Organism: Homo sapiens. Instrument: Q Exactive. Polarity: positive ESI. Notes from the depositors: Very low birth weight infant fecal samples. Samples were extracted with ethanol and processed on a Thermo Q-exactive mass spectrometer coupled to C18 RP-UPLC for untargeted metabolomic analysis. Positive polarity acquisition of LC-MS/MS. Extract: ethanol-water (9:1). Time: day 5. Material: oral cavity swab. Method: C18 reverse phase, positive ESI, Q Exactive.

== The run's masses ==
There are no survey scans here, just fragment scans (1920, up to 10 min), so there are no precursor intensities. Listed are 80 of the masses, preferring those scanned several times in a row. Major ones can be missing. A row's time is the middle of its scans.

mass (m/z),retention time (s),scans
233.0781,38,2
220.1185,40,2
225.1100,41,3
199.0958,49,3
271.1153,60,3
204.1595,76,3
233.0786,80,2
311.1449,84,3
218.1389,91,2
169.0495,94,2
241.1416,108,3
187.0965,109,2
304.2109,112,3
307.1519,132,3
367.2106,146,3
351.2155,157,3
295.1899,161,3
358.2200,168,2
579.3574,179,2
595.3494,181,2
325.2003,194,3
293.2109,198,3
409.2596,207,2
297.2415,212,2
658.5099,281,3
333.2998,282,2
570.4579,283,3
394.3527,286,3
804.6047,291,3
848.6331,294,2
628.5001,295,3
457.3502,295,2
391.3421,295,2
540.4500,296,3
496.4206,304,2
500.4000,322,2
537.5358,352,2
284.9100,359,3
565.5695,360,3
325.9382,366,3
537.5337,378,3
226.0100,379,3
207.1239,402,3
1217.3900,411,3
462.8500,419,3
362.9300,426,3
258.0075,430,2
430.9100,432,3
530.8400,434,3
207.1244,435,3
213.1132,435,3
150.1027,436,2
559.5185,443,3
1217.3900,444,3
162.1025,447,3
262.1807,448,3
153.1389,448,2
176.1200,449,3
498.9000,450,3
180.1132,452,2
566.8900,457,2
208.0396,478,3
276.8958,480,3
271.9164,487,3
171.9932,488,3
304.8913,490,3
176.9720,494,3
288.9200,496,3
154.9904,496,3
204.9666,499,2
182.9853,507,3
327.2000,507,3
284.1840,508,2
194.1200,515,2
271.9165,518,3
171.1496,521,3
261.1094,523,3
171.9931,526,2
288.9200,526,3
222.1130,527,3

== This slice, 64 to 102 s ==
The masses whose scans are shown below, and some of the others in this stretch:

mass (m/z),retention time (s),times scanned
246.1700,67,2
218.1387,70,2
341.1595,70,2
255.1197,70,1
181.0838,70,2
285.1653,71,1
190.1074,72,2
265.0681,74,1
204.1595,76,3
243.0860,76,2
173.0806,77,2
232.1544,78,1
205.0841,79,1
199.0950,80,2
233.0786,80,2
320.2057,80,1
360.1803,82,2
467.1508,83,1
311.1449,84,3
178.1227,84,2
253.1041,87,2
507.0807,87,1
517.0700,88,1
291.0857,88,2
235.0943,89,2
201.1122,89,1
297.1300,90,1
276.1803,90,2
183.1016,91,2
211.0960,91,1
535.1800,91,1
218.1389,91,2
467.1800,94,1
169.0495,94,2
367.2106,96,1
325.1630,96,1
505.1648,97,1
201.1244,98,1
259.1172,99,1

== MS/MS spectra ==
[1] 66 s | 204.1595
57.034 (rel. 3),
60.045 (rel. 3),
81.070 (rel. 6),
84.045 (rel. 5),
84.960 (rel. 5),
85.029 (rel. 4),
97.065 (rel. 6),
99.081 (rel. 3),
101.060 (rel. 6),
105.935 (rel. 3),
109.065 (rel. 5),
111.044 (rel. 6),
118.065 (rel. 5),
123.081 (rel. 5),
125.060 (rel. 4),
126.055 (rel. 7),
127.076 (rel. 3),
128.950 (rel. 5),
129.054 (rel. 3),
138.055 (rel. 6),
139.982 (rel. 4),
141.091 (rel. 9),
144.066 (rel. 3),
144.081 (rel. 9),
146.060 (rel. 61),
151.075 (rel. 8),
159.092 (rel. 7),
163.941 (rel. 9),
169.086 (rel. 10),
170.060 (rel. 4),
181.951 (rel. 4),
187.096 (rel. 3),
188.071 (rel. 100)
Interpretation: Tentative composition C10H22NO3+. This scan alone may not settle the call. Much of the strong signal is not assigned to this ion.

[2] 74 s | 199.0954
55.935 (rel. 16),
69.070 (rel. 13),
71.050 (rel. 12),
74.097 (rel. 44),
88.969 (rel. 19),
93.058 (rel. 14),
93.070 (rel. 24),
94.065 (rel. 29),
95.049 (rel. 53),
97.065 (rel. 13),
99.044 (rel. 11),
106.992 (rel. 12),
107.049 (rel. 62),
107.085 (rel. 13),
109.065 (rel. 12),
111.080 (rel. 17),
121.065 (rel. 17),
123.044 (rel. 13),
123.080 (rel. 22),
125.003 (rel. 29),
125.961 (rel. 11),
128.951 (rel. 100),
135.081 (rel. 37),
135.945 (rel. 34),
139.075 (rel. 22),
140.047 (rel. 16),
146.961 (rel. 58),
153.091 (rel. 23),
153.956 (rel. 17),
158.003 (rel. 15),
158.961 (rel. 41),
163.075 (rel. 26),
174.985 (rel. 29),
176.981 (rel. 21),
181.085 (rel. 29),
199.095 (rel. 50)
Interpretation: Neutral losses: H2O to 181.085, 2 H2O to 163.075, CH2O2 to 153.091, CH2O2 + H2O to 135.081. Fragments with one fitting formula: 107.085 C8H11+, 94.065 C6H8N+, 93.070 C7H9+, 69.070 C5H9+.

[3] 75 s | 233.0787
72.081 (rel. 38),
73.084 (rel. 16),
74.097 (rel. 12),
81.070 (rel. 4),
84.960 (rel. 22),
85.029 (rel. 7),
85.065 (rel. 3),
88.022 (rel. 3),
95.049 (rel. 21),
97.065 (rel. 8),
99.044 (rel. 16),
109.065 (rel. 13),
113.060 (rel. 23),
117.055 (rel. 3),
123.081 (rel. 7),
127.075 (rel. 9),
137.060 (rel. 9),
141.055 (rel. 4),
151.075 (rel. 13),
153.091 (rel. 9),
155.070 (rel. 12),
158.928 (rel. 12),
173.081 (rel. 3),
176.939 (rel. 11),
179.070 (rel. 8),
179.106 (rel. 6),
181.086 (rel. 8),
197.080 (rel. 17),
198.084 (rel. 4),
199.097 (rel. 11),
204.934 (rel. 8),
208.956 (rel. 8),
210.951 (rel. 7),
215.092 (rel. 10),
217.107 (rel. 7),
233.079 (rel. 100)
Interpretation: Tentative composition C11H14NaO4+. This scan alone may not settle the call. Estimated probability 0.76.
Assigned peaks:
m/z 81.070 C6H9+ (C5H5NaO4 lost)
m/z 85.029 C4H5O2+ (C7H9NaO2 lost)
m/z 85.065 C5H9O+ (C6H5NaO3 lost)
m/z 95.049 C6H7O+ (C5H7NaO3 lost)
m/z 97.065 C6H9O+ (C5H5NaO3 lost)
m/z 99.044 C5H7O2+ (C6H7NaO2 lost)
m/z 109.065 C7H9O+ (C4H5NaO3 lost)
m/z 113.060 C6H9O2+ (C5H5NaO2 lost)
m/z 117.055 C5H9O3+ (C6H5NaO lost)
m/z 123.081 C8H11O+ (C3H3NaO3 lost)
m/z 127.075 C7H11O2+ (C4H3NaO2 lost)
m/z 137.060 C8H9O2+ (C3H5NaO2 lost)
m/z 141.055 C7H9O3+ (C4H5NaO lost)
m/z 151.075 C9H11O2+ (C2H3NaO2 lost)
m/z 153.091 C9H13O2+ (C2HNaO2 lost)
m/z 155.070 C8H11O3+ (C3H3NaO lost)
m/z 173.081 C8H13O4+ (C3HNa lost)
m/z 179.070 C10H11O3+ (CH3NaO lost)
m/z 181.086 C10H13O3+ (CHNaO lost)
m/z 197.080 C10H13O4+ (CHNa lost)
m/z 233.079 C11H14NaO4+ (precursor)

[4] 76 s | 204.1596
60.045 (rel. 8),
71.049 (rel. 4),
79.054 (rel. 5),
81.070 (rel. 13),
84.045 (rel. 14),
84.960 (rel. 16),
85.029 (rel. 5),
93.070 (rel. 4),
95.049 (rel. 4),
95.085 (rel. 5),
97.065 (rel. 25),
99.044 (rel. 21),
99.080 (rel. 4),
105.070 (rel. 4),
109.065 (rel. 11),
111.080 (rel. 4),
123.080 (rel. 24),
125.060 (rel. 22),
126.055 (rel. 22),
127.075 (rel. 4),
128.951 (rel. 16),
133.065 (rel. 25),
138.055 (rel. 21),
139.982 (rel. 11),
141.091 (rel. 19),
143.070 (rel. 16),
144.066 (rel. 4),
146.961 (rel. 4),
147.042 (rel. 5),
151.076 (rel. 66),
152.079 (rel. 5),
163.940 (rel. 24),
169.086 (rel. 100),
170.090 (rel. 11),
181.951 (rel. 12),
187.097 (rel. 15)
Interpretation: Tentative composition C10H22NO3+. Much of the strong signal is not assigned to this ion.

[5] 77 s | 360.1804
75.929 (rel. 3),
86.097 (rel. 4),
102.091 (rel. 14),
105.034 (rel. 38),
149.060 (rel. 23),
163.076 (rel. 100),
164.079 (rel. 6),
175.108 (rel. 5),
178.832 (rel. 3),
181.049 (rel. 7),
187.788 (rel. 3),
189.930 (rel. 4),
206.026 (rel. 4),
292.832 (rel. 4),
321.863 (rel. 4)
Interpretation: [M+NH4]+ of C20H22O5; best candidate, uncertain: Di(propylene glycol) dibenzoate, CC(COCC(C)OC(=O)c1ccccc1)OC(=O)c1ccccc1. Estimated probability 0.60. Likely class: Benzene and substituted derivatives.
Candidates for C20H22O5 [M+NH4]+, with the chance of each:
Di(propylene glycol) dibenzoate, CC(COCC(C)OC(=O)c1ccccc1)OC(=O)c1ccccc1: 0.60
2-(2-benzoyloxypropoxy)propyl benzoate, CC(COC(=O)c1ccccc1)OCC(C)OC(=O)c1ccccc1: 0.14
2-(1-benzoyloxypropan-2-yloxy)propyl benzoate, CC(COC(=O)c1ccccc1)OC(C)COC(=O)c1ccccc1: 0.06
3-(3-benzoyloxypropoxy)propyl benzoate, O=C(OCCCOCCCOC(=O)c1ccccc1)c1ccccc1: 0.04
none of these: 0.16
Assigned peaks:
m/z 105.034 C7H5O+
m/z 149.060 C9H9O2+
m/z 163.076 C10H11O2+ (C10H15NO3 lost)
m/z 181.049 C9H9O4+ (C11H17NO lost)

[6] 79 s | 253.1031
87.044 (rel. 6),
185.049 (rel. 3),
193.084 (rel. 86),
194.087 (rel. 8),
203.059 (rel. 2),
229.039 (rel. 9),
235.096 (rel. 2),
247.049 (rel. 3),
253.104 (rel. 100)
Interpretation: Ion C11H18NaO5+, likely [M+Na]+ of C11H18O5; structure open. This scan alone may not settle the call. Estimated probability 0.85.
Assigned peaks:
m/z 87.044 C4H7O2+ (C7H11NaO3 lost)
m/z 193.084 C9H14NaO3+ (C2H4O2 lost)
m/z 253.104 C11H18NaO5+ (precursor)

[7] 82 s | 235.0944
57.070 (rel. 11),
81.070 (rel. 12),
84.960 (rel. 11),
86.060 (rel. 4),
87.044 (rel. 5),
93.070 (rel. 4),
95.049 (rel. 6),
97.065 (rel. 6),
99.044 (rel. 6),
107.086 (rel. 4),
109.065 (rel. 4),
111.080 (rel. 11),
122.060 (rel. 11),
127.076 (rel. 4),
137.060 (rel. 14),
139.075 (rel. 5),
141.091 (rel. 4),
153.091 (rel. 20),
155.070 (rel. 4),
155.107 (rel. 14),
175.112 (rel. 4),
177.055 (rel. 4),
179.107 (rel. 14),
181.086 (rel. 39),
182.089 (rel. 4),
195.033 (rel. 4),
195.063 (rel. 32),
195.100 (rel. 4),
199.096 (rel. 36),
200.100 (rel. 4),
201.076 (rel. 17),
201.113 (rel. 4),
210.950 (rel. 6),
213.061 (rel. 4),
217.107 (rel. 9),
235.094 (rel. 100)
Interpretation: Ion C11H16NaO4+, likely [M+Na]+ of C11H16O4; structure open. This scan alone may not settle the call. Estimated probability 0.78.
Assigned peaks:
m/z 57.070 C4H9+ (C7H7NaO4 lost)
m/z 81.070 C6H9+ (C5H7NaO4 lost)
m/z 87.044 C4H7O2+ (C7H9NaO2 lost)
m/z 93.070 C7H9+ (C4H7NaO4 lost)
m/z 95.049 C6H7O+ (C5H9NaO3 lost)
m/z 97.065 C6H9O+ (C5H7NaO3 lost)
m/z 99.044 C5H7O2+ (C6H9NaO2 lost)
m/z 107.086 C8H11+ (C3H5NaO4 lost)
m/z 109.065 C7H9O+ (C4H7NaO3 lost)
m/z 111.080 C7H11O+ (C4H5NaO3 lost)
m/z 127.076 C7H11O2+ (C4H5NaO2 lost)
m/z 137.060 C8H9O2+ (C3H7NaO2 lost)
m/z 139.075 C8H11O2+ (C3H5NaO2 lost)
m/z 141.091 C8H13O2+ (C3H3NaO2 lost)
m/z 153.091 C9H13O2+ (C2H3NaO2 lost)
m/z 155.070 C8H11O3+ (C3H5NaO lost)
m/z 155.107 C9H15O2+ (C2HNaO2 lost)
m/z 181.086 C10H13O3+ (CH3NaO lost)
m/z 195.063 C8H12NaO4+ (C3H4 lost)
m/z 199.096 C10H15O4+ (CHNa lost)
m/z 235.094 C11H16NaO4+ (precursor)

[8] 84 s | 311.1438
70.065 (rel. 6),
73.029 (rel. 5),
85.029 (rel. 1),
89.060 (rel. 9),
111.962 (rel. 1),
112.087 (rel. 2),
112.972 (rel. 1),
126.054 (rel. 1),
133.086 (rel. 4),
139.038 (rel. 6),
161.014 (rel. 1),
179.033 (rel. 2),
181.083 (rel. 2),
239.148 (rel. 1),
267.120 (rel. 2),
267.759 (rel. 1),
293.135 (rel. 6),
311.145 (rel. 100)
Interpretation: Neutral losses: H2O to 293.135. Fragments with one fitting formula: 89.060 C4H9O2+, 85.029 C4H5O2+, 73.029 C3H5O2+, 70.065 C4H8N+.

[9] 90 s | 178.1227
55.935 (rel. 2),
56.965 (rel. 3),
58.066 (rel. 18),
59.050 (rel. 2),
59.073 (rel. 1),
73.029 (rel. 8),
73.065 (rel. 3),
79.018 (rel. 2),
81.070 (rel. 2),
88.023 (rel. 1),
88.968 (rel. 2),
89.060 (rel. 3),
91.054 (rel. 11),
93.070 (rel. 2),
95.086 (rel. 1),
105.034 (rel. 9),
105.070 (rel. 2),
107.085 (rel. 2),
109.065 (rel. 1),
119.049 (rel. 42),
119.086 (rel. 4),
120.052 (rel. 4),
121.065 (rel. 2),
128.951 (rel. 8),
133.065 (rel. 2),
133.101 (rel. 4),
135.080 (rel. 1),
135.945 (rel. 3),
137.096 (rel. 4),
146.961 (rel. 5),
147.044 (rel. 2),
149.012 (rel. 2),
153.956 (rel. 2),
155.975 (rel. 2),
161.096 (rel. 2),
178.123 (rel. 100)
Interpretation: Ion C11H16NO+, likely [M]+ of C11H16NO; structure open. Estimated probability 0.81.
Candidates for C11H16NO [M]+, with the chance of each:
trimethyl(phenacyl)azanium, C[N+](C)(C)CC(=O)c1ccccc1: 0.51
none of these: 0.49
Assigned peaks:
m/z 58.066 C3H8N+ (C8H8O lost)
m/z 73.065 C4H9O+ (C7H7N lost)
m/z 81.070 C6H9+ (C5H7NO lost)
m/z 91.054 C7H7+ (C4H9NO lost)
m/z 93.070 C7H9+ (C4H7NO lost)
m/z 105.034 C7H5O+ (C4H11N lost)
m/z 105.070 C8H9+ (C3H7NO lost)
m/z 107.085 C8H11+ (C3H5NO lost)
m/z 119.049 C8H7O+ (C3H9N lost)
m/z 119.086 C9H11+ (C2H5NO lost)
m/z 133.065 C9H9O+ (C2H7N lost)
m/z 133.101 C10H13+ (CH3NO lost)
m/z 137.096 C9H13O+ (C2H3N lost)
m/z 161.096 C11H13O+ (NH3 lost)
m/z 178.123 C11H16NO+ (precursor)

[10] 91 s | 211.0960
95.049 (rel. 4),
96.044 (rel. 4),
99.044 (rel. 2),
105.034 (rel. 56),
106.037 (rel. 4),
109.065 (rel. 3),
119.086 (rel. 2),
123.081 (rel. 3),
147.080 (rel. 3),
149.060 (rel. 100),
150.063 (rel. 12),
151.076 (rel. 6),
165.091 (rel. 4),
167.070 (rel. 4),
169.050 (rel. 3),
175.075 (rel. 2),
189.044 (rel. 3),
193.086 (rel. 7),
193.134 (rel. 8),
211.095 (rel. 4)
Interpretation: Tentatively 2-(2-Hydroxyethoxy)ethyl benzoate, O=C(OCCOCCO)c1ccccc1 or a related isomer (C11H14O4, [M+H]+). Estimated probability 0.52. Likely class: Benzene and substituted derivatives.
Candidates for C11H14O4 [M+H]+, with the chance of each:
2-(2-Hydroxyethoxy)ethyl benzoate, O=C(OCCOCCO)c1ccccc1: 0.43
none of these: 0.57
Assigned peaks:
m/z 105.034 C7H5O+ (C4H10O3 lost)
m/z 149.060 C9H9O2+ (C2H6O2 lost)
m/z 151.076 C9H11O2+ (C2H4O2 lost)
m/z 193.086 C11H13O3+ (H2O lost)
m/z 211.095 C11H15O4+ (precursor)

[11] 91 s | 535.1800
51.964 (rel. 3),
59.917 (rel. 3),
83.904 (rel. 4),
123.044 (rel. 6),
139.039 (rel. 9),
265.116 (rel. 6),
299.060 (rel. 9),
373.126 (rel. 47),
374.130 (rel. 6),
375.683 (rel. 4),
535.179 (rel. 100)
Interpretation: Ion C24H32NaO12+, likely [M+Na]+ of C24H32O12; structure open. Estimated probability 0.91.
Assigned peaks:
m/z 123.044 C7H7O2+
m/z 139.039 C7H7O3+
m/z 373.126 C18H22NaO7+ (C6H10O5 lost)
m/z 535.179 C24H32NaO12+ (precursor)

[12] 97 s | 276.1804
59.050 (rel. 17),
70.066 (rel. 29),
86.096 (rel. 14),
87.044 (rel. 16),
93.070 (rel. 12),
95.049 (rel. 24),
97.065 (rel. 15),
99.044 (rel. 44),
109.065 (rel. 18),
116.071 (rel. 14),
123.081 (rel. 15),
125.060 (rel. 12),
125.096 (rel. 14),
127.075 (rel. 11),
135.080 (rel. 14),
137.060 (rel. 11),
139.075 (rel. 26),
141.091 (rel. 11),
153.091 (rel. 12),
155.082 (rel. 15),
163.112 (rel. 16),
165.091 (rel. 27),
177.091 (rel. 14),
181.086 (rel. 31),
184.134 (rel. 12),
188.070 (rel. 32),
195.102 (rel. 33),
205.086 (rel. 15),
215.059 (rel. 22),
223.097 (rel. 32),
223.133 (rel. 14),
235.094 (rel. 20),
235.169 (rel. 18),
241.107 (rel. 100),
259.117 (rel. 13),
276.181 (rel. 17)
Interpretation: Ion C13H26NO5+, likely [M+H]+ of C13H25NO5; structure open. This scan alone may not settle the call. Estimated probability 0.76.
Candidates for C13H25NO5 [M+H]+, with the chance of each:
CCCCOCC(=O)OC(CC(=O)[O-])C[N+](C)(C)C (in silico): 0.16
none of these: 0.84
Assigned peaks:
m/z 59.050 C3H7O+
m/z 70.066 C4H8N+
m/z 86.096 C5H12N+ (C8H14O5 lost)
m/z 87.044 C4H7O2+ (C9H19NO3 lost)
m/z 93.070 C7H9+
m/z 95.049 C6H7O+
m/z 97.065 C6H9O+ (C7H17NO4 lost)
m/z 99.044 C5H7O2+ (C8H19NO3 lost)
m/z 109.065 C7H9O+
m/z 116.071 C5H10NO2+ (C8H16O3 lost)
m/z 123.081 C8H11O+
m/z 125.060 C7H9O2+
m/z 125.096 C8H13O+ (C5H13NO4 lost)
m/z 127.075 C7H11O2+ (C6H15NO3 lost)
m/z 135.080 C9H11O+
m/z 137.060 C8H9O2+
m/z 139.075 C8H11O2+
m/z 141.091 C8H13O2+ (C5H13NO3 lost)
m/z 163.112 C11H15O+
m/z 165.091 C10H13O2+
m/z 177.091 C11H13O2+
m/z 181.086 C10H13O3+
m/z 184.134 C10H18NO2+ (C3H8O3 lost)
m/z 195.102 C11H15O3+
m/z 223.133 C13H19O3+ (2 H2O + NH3 lost)
m/z 276.181 C13H26NO5+ (precursor)

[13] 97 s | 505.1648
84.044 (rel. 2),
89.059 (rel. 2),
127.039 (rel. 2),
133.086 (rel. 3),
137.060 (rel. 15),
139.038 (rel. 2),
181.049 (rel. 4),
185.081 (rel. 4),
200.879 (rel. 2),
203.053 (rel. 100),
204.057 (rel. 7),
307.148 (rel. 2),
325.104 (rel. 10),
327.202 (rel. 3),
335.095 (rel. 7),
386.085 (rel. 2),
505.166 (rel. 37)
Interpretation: Tentatively Hovetrichoside A, COc1cc(C(CO)C(OC2OC(CO)C(O)C(O)C2O)c2ccc(O)c(OC)c2)ccc1O or a related isomer (C23H30O11, [M+Na]+). Estimated probability 0.60. Likely class: Stilbenes.
Assigned peaks:
m/z 137.060 C8H9O2+
m/z 181.049 C9H9O4+
m/z 185.081 C9H13O4+
m/z 203.053 C6H12NaO6+
m/z 325.104 C17H18NaO5+ (C6H12O6 lost)
m/z 335.095 C11H20NaO10+ (C12H10O lost)
m/z 505.166 C23H30NaO11+ (precursor)

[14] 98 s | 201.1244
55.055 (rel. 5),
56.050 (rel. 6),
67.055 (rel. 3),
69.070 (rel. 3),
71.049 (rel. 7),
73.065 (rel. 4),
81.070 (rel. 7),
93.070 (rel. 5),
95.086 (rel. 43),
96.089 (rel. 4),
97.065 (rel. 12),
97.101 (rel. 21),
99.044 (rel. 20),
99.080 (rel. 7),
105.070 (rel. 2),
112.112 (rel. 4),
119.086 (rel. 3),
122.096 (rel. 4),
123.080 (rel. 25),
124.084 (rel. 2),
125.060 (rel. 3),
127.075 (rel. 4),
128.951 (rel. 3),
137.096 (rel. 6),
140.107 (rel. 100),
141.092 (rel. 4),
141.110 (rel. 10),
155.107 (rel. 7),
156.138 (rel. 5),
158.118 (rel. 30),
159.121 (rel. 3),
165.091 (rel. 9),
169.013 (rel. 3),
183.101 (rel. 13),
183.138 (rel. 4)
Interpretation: The ion is C9H17N2O3+. Estimated probability 1.00.
Assigned peaks:
m/z 55.055 C4H7+ (C5H10N2O3 lost)
m/z 56.050 C3H6N+ (C6H11NO3 lost)
m/z 71.049 C4H7O+ (C5H10N2O2 lost)
m/z 81.070 C6H9+ (C3H8N2O3 lost)
m/z 93.070 C7H9+ (C2H8N2O3 lost)
m/z 95.086 C7H11+ (C2H6N2O3 lost)
m/z 97.065 C6H9O+ (C3H8N2O2 lost)
m/z 97.101 C7H13+ (C2H4N2O3 lost)
m/z 99.044 C5H7O2+ (C4H10N2O lost)
m/z 99.080 C6H11O+ (C3H6N2O2 lost)
m/z 122.096 C8H12N+ (CH5NO3 lost)
m/z 123.080 C8H11O+ (CH6N2O2 lost)
m/z 127.075 C7H11O2+ (C2H6N2O lost)
m/z 140.107 C8H14NO+ (CH3NO2 lost)
m/z 158.118 C8H16NO2+ (HNCO lost)

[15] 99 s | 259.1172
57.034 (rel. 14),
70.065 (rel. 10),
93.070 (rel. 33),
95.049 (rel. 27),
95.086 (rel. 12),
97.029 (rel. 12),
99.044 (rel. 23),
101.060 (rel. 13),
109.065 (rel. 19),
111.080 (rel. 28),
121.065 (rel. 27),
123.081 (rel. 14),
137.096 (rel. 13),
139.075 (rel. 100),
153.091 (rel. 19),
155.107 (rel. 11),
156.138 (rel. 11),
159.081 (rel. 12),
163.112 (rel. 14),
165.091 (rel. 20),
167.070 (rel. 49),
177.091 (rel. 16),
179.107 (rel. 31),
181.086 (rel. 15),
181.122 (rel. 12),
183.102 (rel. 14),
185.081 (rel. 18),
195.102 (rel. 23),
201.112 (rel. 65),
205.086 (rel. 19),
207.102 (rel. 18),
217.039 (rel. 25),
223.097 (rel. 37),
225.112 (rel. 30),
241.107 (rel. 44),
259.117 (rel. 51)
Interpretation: C12H19O6+ fits the precursor's mass; [M+H]+ of C12H18O6. Structure not assigned.
Assigned peaks:
m/z 57.034 C3H5O+
m/z 93.070 C7H9+ (C5H10O6 lost)
m/z 95.049 C6H7O+ (C6H12O5 lost)
m/z 95.086 C7H11+ (C5H8O6 lost)
m/z 97.029 C5H5O2+ (C7H14O4 lost)
m/z 99.044 C5H7O2+ (C7H12O4 lost)
m/z 101.060 C5H9O2+ (C7H10O4 lost)
m/z 109.065 C7H9O+ (C5H10O5 lost)
m/z 111.080 C7H11O+ (C5H8O5 lost)
m/z 121.065 C8H9O+ (C4H10O5 lost)
m/z 123.081 C8H11O+ (C4H8O5 lost)
m/z 137.096 C9H13O+ (C3H6O5 lost)
m/z 139.075 C8H11O2+ (C4H8O4 lost)
m/z 153.091 C9H13O2+ (C3H6O4 lost)
m/z 155.107 C9H15O2+ (C3H4O4 lost)
m/z 159.081 C11H11O+
m/z 163.112 C11H15O+ (CH4O5 lost)
m/z 165.091 C10H13O2+ (C2H6O4 lost)
m/z 167.070 C9H11O3+ (C3H8O3 lost)
m/z 177.091 C11H13O2+
m/z 179.107 C11H15O2+ (CH4O4 lost)
m/z 181.086 C10H13O3+ (C2H6O3 lost)
m/z 181.122 C11H17O2+ (CH2O4 lost)
m/z 183.102 C10H15O3+ (C2H4O3 lost)
m/z 185.081 C9H13O4+ (C3H6O2 lost)
m/z 195.102 C11H15O3+ (CH2O2 + H2O lost)
m/z 201.112 C10H17O4+ (C2H2O2 lost)
m/z 205.086 C12H13O3+ (3 H2O lost)
m/z 223.097 C12H15O4+ (2 H2O lost)
m/z 241.107 C12H17O5+ (H2O lost)
m/z 259.117 C12H19O6+ (precursor)

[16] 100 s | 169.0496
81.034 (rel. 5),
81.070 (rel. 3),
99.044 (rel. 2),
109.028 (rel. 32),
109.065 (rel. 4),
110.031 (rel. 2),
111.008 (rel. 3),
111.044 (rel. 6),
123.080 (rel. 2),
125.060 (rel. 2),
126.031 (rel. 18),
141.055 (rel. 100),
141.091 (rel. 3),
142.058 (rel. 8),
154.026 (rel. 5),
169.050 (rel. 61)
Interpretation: Ion C8H9O4+, likely [M+H]+ of C8H8O4; structure open. Estimated probability 0.84.
Assigned peaks:
m/z 81.034 C5H5O+ (C3H4O3 lost)
m/z 109.028 C6H5O2+ (C2H4O2 lost)
m/z 111.044 C6H7O2+ (C2H2O2 lost)
m/z 141.055 C7H9O3+ (CO lost)
m/z 169.050 C8H9O4+ (precursor)

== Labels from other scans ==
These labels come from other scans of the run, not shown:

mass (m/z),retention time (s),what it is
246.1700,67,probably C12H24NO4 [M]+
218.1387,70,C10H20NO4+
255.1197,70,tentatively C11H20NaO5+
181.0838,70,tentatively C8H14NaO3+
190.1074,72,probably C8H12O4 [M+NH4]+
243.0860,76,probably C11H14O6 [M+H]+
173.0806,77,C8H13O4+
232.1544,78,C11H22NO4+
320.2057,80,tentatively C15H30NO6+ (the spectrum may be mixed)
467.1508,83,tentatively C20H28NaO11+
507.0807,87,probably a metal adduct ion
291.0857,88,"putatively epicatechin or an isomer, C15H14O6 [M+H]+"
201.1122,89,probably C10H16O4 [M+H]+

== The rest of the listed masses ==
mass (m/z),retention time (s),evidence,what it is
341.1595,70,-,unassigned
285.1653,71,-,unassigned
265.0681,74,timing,probably [M+Na]+ of the molecule that gives 243.0860 (C11H14O6)
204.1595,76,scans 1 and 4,tentatively C10H22NO3+ (the spectrum may be mixed)
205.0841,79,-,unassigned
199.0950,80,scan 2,unassigned
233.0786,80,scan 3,tentatively C11H14NaO4+
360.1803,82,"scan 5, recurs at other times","tentatively Di(propylene glycol) dibenzoate, C20H22O5 [M+NH4]+, usually a lab contaminant (perhaps background, or a peak's tail)"
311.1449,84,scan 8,unassigned
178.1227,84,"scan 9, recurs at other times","probably C11H16NO [M]+ (perhaps background, or a peak's tail)"
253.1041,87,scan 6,probably C11H18O5 [M+Na]+
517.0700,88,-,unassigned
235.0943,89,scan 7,probably C11H16O4 [M+Na]+
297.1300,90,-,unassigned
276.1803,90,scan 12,probably C13H25NO5 [M+H]+
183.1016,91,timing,probably [M+H-H2O]+ of the molecule that gives 201.1122 (C10H16O4)
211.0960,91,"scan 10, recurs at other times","tentatively 2-(2-Hydroxyethoxy)ethyl benzoate or an isomer, C11H14O4 [M+H]+, usually a lab contaminant (perhaps background, or a peak's tail)"
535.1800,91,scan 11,probably C24H32O12 [M+Na]+
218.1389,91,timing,probably [M+NH4]+ of the molecule that gives 201.1122 (C10H16O4)
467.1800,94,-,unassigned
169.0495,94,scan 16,probably C8H8O4 [M+H]+
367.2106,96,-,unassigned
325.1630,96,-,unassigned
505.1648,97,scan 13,"tentatively Hovetrichoside A or an isomer, C23H30O11 [M+Na]+"
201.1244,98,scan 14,C9H17N2O3+
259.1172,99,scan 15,probably C12H18O6 [M+H]+

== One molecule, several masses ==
- At 76 s, 2 masses probably come from one molecule, C11H14O6: 243.0860 [M+H]+ and 265.0681 [M+Na]+.
- At 89 s, 3 masses probably come from one molecule, C10H16O4: 201.1122 [M+H]+, 218.1389 [M+NH4]+ and 183.1016 [M+H-H2O]+.